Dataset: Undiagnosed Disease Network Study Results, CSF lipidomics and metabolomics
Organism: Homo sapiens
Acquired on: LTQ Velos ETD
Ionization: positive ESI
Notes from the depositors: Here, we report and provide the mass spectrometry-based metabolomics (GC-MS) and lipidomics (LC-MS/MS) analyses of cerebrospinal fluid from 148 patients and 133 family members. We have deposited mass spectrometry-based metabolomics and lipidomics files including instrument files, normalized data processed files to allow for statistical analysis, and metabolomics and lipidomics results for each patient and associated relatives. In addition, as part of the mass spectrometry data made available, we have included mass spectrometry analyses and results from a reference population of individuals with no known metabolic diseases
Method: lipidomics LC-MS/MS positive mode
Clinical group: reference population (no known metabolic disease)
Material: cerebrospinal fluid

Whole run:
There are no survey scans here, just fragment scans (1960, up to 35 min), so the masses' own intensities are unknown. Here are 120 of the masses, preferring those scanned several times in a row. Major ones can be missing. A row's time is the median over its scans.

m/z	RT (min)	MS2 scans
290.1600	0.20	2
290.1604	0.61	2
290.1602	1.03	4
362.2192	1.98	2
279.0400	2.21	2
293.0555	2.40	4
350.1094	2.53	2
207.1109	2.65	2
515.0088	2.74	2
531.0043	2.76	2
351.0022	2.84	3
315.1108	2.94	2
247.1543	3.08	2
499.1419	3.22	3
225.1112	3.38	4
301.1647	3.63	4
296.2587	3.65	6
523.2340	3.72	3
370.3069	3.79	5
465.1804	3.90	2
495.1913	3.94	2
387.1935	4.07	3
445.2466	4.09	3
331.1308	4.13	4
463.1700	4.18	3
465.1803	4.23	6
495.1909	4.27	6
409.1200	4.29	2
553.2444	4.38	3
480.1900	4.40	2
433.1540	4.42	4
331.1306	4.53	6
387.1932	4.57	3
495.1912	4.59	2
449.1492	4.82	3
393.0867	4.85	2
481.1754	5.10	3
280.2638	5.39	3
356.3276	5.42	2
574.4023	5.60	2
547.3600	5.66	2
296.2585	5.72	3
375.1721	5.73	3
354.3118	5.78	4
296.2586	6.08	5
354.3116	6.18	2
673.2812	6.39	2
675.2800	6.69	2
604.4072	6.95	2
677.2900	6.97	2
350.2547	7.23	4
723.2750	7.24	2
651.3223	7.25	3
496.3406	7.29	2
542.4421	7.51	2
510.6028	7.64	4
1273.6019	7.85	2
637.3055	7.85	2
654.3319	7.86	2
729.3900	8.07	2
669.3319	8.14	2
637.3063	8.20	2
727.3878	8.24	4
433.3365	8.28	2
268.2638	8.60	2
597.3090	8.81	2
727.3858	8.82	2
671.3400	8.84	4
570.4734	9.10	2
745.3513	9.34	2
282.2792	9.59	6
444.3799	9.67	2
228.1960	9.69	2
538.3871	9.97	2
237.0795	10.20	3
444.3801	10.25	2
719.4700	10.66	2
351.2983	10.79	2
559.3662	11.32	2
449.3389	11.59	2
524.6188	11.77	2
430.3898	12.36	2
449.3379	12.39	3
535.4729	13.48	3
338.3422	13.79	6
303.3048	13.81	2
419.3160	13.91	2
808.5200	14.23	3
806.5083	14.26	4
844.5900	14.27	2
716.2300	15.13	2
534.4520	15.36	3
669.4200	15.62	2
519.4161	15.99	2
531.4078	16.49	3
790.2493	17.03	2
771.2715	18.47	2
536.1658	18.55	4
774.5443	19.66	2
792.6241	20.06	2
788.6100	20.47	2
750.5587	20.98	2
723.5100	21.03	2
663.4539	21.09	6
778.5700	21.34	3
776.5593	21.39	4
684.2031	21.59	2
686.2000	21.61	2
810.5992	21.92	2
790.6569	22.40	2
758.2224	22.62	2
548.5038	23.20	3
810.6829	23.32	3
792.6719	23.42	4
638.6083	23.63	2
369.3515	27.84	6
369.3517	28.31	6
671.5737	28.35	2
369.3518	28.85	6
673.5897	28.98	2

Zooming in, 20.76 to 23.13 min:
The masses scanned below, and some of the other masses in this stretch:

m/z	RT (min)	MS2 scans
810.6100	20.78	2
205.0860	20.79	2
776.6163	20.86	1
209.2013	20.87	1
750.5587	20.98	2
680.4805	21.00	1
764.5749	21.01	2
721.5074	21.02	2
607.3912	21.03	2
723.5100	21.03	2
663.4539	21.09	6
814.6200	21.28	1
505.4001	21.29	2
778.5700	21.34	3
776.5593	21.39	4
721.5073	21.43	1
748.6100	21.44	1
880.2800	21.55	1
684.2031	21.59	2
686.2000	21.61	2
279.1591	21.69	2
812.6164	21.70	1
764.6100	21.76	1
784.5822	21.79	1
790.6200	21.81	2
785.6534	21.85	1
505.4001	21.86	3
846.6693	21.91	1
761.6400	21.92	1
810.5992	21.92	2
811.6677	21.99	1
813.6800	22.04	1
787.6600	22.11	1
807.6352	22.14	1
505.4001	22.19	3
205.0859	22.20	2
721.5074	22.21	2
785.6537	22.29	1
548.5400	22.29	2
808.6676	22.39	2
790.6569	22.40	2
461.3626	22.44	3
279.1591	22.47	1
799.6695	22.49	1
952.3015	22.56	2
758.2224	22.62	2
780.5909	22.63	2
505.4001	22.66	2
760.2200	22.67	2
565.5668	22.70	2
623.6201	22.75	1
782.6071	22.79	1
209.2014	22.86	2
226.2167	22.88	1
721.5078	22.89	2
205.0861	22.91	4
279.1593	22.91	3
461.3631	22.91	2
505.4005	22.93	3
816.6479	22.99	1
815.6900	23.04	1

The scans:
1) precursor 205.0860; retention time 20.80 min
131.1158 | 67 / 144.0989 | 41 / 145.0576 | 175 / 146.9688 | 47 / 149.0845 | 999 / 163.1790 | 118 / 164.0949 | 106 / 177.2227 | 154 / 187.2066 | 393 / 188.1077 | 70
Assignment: Best ion formula, uncertain: C12H13O3+. This scan alone may not settle the call. Some main peaks are unassigned, so the spectrum may be mixed.

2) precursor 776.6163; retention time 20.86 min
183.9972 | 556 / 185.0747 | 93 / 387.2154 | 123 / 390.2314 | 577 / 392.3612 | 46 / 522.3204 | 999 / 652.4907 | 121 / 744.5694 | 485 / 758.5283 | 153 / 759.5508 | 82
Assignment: Likely the lipid PC 35:0 (C43H86NO8P, [M+H]+). This scan alone may not settle the call.
Assigned peaks:
- 652.4907 C34H71NO8P+ (loss of C9H16)
- 522.3204 C25H49NO8P+
- 390.2314 C23H35O3P+•
- 387.2154 C16H36O8P+

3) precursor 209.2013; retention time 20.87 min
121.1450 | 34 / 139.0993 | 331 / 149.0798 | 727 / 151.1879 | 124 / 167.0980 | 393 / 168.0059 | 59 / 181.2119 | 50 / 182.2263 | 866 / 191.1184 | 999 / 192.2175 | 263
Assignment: Ion formula C13H25N2+; adduct and structure open. This scan alone may not settle the call.

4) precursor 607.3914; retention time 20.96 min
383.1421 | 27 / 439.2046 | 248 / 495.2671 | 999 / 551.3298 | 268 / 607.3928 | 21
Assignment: Ion C38H56O4P+, likely [M+H]+ of C38H55O4P; structure open.
Assigned peaks:
- 607.3928 C38H56O4P+ (precursor)
- 551.3298 C34H48O4P+ (loss of C4H8)
- 495.2671 C30H40O4P+ (loss of C8H16)
- 439.2046 C26H32O4P+ (loss of C12H24)
Possible structures for C38H55O4P [M+H]+ (probability):
- CC(C)(C)c1ccc(OP(=O)(Oc2ccc(C(C)(C)C)cc2C(C)(C)C)Oc2ccc(C(C)(C)C)cc2C(C)(C)C)cc1 (in silico): 0.16
- (2-tert-butylphenyl) bis(2,4-ditert-butylphenyl) phosphate, CC(C)(C)c1ccc(OP(=O)(Oc2ccccc2C(C)(C)C)Oc2ccc(C(C)(C)C)cc2C(C)(C)C)c(C(C)(C)C)c1: 0.04
- not listed: 0.80

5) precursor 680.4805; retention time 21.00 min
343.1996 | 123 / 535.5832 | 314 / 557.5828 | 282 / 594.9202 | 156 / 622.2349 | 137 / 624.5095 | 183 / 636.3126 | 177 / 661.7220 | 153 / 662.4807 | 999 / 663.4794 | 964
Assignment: Best ion formula, uncertain: C42H67NO4P+. This ion alone may not settle the call.

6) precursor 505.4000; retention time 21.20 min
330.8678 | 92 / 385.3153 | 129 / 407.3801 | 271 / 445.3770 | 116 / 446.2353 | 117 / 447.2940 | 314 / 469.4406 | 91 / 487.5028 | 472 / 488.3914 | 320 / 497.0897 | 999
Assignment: Best ion formula, uncertain: C30H53N2O4+. This scan alone may not settle the call. Some main peaks are unassigned, so the spectrum may be mixed.

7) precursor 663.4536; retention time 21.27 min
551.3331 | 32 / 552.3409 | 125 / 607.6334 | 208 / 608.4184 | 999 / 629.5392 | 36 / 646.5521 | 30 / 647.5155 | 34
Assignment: Ion formula C42H64O4P+; adduct and structure open. This scan alone may not settle the call.

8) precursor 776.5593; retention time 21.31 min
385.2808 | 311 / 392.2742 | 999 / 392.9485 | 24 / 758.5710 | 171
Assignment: Best ion formula, uncertain: C45H79NO7P+. This scan alone may not settle the call.

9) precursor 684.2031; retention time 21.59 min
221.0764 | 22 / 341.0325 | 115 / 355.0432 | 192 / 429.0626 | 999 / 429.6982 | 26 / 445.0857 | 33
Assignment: Likely siloxane background ion. This scan alone may not settle the call.

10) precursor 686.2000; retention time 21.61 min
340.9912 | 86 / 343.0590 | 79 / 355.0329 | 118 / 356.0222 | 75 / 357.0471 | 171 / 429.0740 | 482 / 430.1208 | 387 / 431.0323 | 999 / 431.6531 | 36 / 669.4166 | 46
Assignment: Likely siloxane background ion. This scan alone may not settle the call.

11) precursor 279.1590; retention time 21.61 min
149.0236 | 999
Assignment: Ion C16H23O4+, likely [M+H]+ of C16H22O4; structure open.
Assigned peaks:
- 149.0236 C8H5O3+ (loss of C8H18O)

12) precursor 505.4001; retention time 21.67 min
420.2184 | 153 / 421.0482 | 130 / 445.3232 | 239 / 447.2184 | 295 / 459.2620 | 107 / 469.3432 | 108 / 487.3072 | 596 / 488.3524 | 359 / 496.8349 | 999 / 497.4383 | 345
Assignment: Best ion formula, uncertain: C30H53N2O4+. This scan alone may not settle the call. Some main peaks are unassigned, so the spectrum may be mixed.

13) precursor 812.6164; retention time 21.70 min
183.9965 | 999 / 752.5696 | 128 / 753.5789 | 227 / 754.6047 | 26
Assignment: Ion formula C46H87NO8P+; adduct and structure open. This scan alone may not settle the call.

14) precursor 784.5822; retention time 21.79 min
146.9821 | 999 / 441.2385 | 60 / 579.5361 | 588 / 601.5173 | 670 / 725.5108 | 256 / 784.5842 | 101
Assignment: Best ion formula, uncertain: C42H84NNaO8P+. Class: Glycerophospholipids.
Assigned peaks:
- 784.5842 C42H84NNaO8P+ (precursor)
- 725.5108 C39H75NaO8P+ (loss of C3H9N)
- 601.5173 C37H70NaO4+ (loss of C5H14NO4P)
- 579.5361 C37H71O4+
- 441.2385 C21H39NaO6P+
- 146.9821 C2H5NaO4P+

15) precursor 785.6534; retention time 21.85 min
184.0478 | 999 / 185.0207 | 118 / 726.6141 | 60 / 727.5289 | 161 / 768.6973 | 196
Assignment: Best ion formula, uncertain: C45H90N2O6P+. This scan alone may not settle the call.

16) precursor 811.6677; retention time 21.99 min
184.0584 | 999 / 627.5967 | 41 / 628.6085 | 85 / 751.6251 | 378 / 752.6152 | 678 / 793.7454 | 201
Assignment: Best ion formula, uncertain: C47H92N2O6P+. This scan alone may not settle the call. Some main peaks are unassigned, so the spectrum may be mixed.

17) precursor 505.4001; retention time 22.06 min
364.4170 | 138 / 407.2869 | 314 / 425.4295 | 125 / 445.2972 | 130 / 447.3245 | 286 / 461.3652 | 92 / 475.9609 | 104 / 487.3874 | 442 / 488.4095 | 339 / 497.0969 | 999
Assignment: Best ion formula, uncertain: C30H53N2O4+. This scan alone may not settle the call.

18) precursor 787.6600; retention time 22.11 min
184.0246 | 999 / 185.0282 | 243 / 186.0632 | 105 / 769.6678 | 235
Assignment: Best ion formula, uncertain: C45H90N2O6P+. The selected precursor is its M+2 isotope peak.

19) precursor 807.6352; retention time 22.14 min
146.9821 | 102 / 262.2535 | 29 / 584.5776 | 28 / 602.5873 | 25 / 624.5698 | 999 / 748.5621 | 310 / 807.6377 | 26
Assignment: A weak lead: SM 40:2;O2, C45H89N2O6P, [M+Na]+.
Assigned peaks:
- 807.6377 C45H89N2NaO6P+ (precursor)
- 748.5621 C42H80NNaO6P+ (loss of C3H9N)
- 146.9821 C2H5NaO4P+

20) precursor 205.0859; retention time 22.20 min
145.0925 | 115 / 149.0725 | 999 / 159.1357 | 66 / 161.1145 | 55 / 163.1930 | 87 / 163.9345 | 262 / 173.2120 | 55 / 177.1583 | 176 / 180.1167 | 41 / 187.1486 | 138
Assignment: Best ion formula, uncertain: C12H13O3+. This scan alone may not settle the call. Some main peaks are unassigned, so the spectrum may be mixed.

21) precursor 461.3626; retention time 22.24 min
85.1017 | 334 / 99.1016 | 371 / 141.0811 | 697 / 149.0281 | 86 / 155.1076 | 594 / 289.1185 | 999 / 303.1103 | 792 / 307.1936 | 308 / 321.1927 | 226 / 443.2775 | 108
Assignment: Ion formula C29H49O4+; adduct and structure open. This scan alone may not settle the call. Some main peaks are unassigned, so the spectrum may be mixed.

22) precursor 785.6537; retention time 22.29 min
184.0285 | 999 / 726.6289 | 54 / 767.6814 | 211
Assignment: Best ion formula, uncertain: C45H90N2O6P+.
Assigned peaks:
- 184.0285 C8H9O3P+•

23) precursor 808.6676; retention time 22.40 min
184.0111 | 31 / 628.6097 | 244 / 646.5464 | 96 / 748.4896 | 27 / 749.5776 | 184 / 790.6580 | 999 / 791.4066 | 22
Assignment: Likely the lipid HexCer 42:3;O2 (C48H89NO8, [M+H]+).
Assigned peaks:
- 790.6580 C48H88NO7+ (loss of H2O)

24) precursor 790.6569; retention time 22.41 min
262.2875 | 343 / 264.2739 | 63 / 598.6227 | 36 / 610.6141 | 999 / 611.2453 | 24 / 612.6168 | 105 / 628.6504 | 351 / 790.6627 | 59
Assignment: A weak lead: HexCer 42:3;O2, C48H89NO8, [M+H-H2O]+. This scan alone may not settle the call.
Assigned peaks:
- 790.6627 C48H88NO7+ (precursor)
- 610.6141 C39H80NO3+ (loss of C9H8O4)

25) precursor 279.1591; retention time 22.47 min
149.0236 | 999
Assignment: Ion C16H23O4+, likely [M+H]+ of C16H22O4; structure open.
Assigned peaks:
- 149.0236 C8H5O3+ (loss of C8H18O)
Possible structures for C16H22O4 [M+H]+ (probability):
- Dibutyl phthalate, CCCCOC(=O)c1ccccc1C(=O)OCCCC: 0.30
- Diisobutyl phthalate, CC(C)COC(=O)c1ccccc1C(=O)OCC(C)C: 0.07
- Octyl hydrogen phthalate, CCCCCCCCOC(=O)c1ccccc1C(=O)O: 0.06
- not listed: 0.57

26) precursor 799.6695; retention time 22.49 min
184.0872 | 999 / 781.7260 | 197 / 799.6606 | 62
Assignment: Ion formula C46H92N2O6P+; adduct and structure open. This scan alone may not settle the call.

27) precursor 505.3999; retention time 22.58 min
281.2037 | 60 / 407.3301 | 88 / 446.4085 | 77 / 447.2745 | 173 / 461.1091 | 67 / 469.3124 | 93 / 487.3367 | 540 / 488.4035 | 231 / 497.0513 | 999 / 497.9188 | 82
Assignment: Best ion formula, uncertain: C30H53N2O4+. This scan alone may not settle the call. Some main peaks are unassigned, so the spectrum may be mixed.

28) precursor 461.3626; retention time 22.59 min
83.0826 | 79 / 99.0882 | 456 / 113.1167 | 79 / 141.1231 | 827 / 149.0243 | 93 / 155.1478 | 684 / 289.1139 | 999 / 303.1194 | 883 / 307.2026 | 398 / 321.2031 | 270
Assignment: Best ion formula, uncertain: C29H49O4+. This scan alone may not settle the call. Some main peaks are unassigned, so the spectrum may be mixed.

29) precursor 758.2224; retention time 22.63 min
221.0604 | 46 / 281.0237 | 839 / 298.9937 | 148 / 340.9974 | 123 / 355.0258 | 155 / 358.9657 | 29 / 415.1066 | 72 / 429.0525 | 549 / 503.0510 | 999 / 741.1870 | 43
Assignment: Likely siloxane background ion. This scan alone may not settle the call.

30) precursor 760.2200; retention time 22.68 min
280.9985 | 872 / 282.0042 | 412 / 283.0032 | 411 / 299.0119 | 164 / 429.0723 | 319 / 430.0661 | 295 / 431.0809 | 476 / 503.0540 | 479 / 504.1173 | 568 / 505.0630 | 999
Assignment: Likely siloxane background ion. This scan alone may not settle the call.

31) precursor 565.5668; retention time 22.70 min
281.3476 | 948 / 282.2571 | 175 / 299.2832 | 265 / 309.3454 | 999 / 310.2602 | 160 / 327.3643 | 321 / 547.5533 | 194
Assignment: Ion formula C36H73N2O2+; adduct and structure open. This scan alone may not settle the call. Some main peaks are unassigned, so the spectrum may be mixed.

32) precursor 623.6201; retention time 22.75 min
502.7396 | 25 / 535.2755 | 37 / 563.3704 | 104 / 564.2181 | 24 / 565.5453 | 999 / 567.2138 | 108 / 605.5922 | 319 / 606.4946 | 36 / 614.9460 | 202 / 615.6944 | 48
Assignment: Likely inorganic or metal-containing ion. This scan alone may not settle the call.

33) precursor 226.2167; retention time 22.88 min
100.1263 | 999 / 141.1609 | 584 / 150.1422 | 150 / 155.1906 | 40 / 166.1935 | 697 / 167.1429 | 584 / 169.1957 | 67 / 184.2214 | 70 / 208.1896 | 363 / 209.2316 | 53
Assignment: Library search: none. No confident formula. Neutral losses: C3H9N to 167.1429. Fragments with one fitting formula: 169.1957 C12H25+, 167.1429 C11H19O+.

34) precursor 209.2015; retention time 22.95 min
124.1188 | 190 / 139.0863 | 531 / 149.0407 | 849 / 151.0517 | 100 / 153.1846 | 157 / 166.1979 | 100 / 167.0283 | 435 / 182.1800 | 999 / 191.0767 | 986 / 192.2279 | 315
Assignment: Ion formula C13H25N2+; adduct and structure open. This scan alone may not settle the call.

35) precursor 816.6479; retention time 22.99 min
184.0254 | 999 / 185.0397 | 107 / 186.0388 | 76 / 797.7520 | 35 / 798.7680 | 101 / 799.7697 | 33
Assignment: Best ion formula, uncertain: C46H91NO8P+.

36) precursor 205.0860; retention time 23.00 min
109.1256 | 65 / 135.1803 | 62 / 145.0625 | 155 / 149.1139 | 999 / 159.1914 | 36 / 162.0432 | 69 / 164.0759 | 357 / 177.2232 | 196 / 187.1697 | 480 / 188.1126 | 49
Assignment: Ion formula C12H13O3+; adduct and structure open. This scan alone may not settle the call. Some main peaks are unassigned, so the spectrum may be mixed.

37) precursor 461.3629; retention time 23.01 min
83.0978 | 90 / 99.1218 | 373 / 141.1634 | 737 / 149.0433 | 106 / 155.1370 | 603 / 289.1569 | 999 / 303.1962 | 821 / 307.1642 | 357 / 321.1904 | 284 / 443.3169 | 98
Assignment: Ion formula C29H49O4+; adduct and structure open. This scan alone may not settle the call. Some main peaks are unassigned, so the spectrum may be mixed.

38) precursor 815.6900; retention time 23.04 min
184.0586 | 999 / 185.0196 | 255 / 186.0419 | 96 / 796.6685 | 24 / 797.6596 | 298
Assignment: Best ion formula, uncertain: C47H94N2O6P+. The selected precursor is its M+2 isotope peak.

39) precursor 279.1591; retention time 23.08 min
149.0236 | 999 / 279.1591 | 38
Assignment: Ion C16H23O4+, likely [M+H]+ of C16H22O4; structure open. Class: Benzene and substituted derivatives.
Assigned peaks:
- 279.1591 C16H23O4+ (precursor)
- 149.0236 C8H5O3+ (loss of C8H18O)

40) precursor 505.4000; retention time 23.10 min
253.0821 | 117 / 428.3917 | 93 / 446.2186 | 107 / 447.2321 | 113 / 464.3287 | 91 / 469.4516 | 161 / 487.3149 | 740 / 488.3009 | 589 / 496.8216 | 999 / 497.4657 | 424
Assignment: Best ion formula, uncertain: C30H53N2O4+. This scan alone may not settle the call.

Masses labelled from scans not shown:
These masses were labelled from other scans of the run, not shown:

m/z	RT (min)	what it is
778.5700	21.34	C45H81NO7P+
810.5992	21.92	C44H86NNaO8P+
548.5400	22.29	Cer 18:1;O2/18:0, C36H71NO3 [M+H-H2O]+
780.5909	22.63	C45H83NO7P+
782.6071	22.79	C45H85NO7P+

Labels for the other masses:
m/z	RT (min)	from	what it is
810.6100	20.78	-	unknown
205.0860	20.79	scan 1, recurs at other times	tentatively C12H13O3+ (the spectrum may be mixed) (perhaps background, or a peak's tail)
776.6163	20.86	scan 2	likely PC 35:0, C43H86NO8P [M+H]+
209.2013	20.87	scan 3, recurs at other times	probably C13H25N2+ (perhaps background, or a peak's tail)
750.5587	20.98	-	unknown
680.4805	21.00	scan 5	tentatively C42H67NO4P+
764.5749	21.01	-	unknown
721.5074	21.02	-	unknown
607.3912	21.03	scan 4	probably C38H55O4P [M+H]+
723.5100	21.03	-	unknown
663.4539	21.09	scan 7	probably C42H64O4P+
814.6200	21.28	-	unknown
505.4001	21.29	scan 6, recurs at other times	tentatively C30H53N2O4+ (the spectrum may be mixed) (perhaps background, or a peak's tail)
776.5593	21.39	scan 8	tentatively C45H79NO7P+
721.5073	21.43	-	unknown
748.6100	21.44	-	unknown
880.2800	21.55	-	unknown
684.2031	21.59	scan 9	probably a siloxane background ion
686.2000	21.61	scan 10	probably a siloxane background ion
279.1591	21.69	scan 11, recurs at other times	probably C16H22O4 [M+H]+ (perhaps background, or a peak's tail)
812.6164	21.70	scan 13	probably C46H87NO8P+
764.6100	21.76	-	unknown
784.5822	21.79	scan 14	tentatively C42H84NNaO8P+
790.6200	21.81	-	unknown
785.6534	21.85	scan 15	tentatively C45H90N2O6P+
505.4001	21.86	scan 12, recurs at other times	tentatively C30H53N2O4+ (the spectrum may be mixed) (perhaps background, or a peak's tail)
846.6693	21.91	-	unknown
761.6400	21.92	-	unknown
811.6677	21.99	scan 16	tentatively C47H92N2O6P+ (the spectrum may be mixed)
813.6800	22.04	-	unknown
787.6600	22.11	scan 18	perhaps an isotope peak of C45H90N2O6P+
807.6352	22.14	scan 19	tentatively SM 40:2;O2, C45H89N2O6P [M+Na]+
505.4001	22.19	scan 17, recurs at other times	tentatively C30H53N2O4+ (perhaps background, or a peak's tail)
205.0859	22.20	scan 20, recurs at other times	tentatively C12H13O3+ (the spectrum may be mixed) (perhaps background, or a peak's tail)
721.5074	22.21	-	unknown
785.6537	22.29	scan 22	tentatively C45H90N2O6P+
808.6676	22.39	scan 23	likely HexCer 42:3;O2, C48H89NO8 [M+H]+
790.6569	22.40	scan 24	tentatively HexCer 42:3;O2, C48H89NO8 [M+H-H2O]+
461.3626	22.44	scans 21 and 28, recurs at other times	probably C29H49O4+ (the spectrum may be mixed) (perhaps background, or a peak's tail)
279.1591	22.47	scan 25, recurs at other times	probably C16H22O4 [M+H]+ (perhaps background, or a peak's tail)
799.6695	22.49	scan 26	probably C46H92N2O6P+
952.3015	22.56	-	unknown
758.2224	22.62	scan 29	probably a siloxane background ion
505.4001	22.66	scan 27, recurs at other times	tentatively C30H53N2O4+ (the spectrum may be mixed) (perhaps background, or a peak's tail)
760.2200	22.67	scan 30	probably a siloxane background ion
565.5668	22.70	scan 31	probably C36H73N2O2+ (the spectrum may be mixed)
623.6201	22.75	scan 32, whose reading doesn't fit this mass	unknown
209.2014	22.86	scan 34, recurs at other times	probably C13H25N2+ (perhaps background, or a peak's tail)
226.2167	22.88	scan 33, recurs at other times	unknown (perhaps background, or a peak's tail)
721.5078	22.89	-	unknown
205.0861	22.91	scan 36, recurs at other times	probably C12H13O3+ (the spectrum may be mixed) (perhaps background, or a peak's tail)
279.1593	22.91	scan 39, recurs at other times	probably C16H22O4 [M+H]+ (perhaps background, or a peak's tail)
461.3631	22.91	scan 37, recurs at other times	probably C29H49O4+ (the spectrum may be mixed) (perhaps background, or a peak's tail)
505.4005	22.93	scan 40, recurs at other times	tentatively C30H53N2O4+ (perhaps background, or a peak's tail)
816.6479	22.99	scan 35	tentatively C46H91NO8P+
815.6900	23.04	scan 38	perhaps an isotope peak of C47H94N2O6P+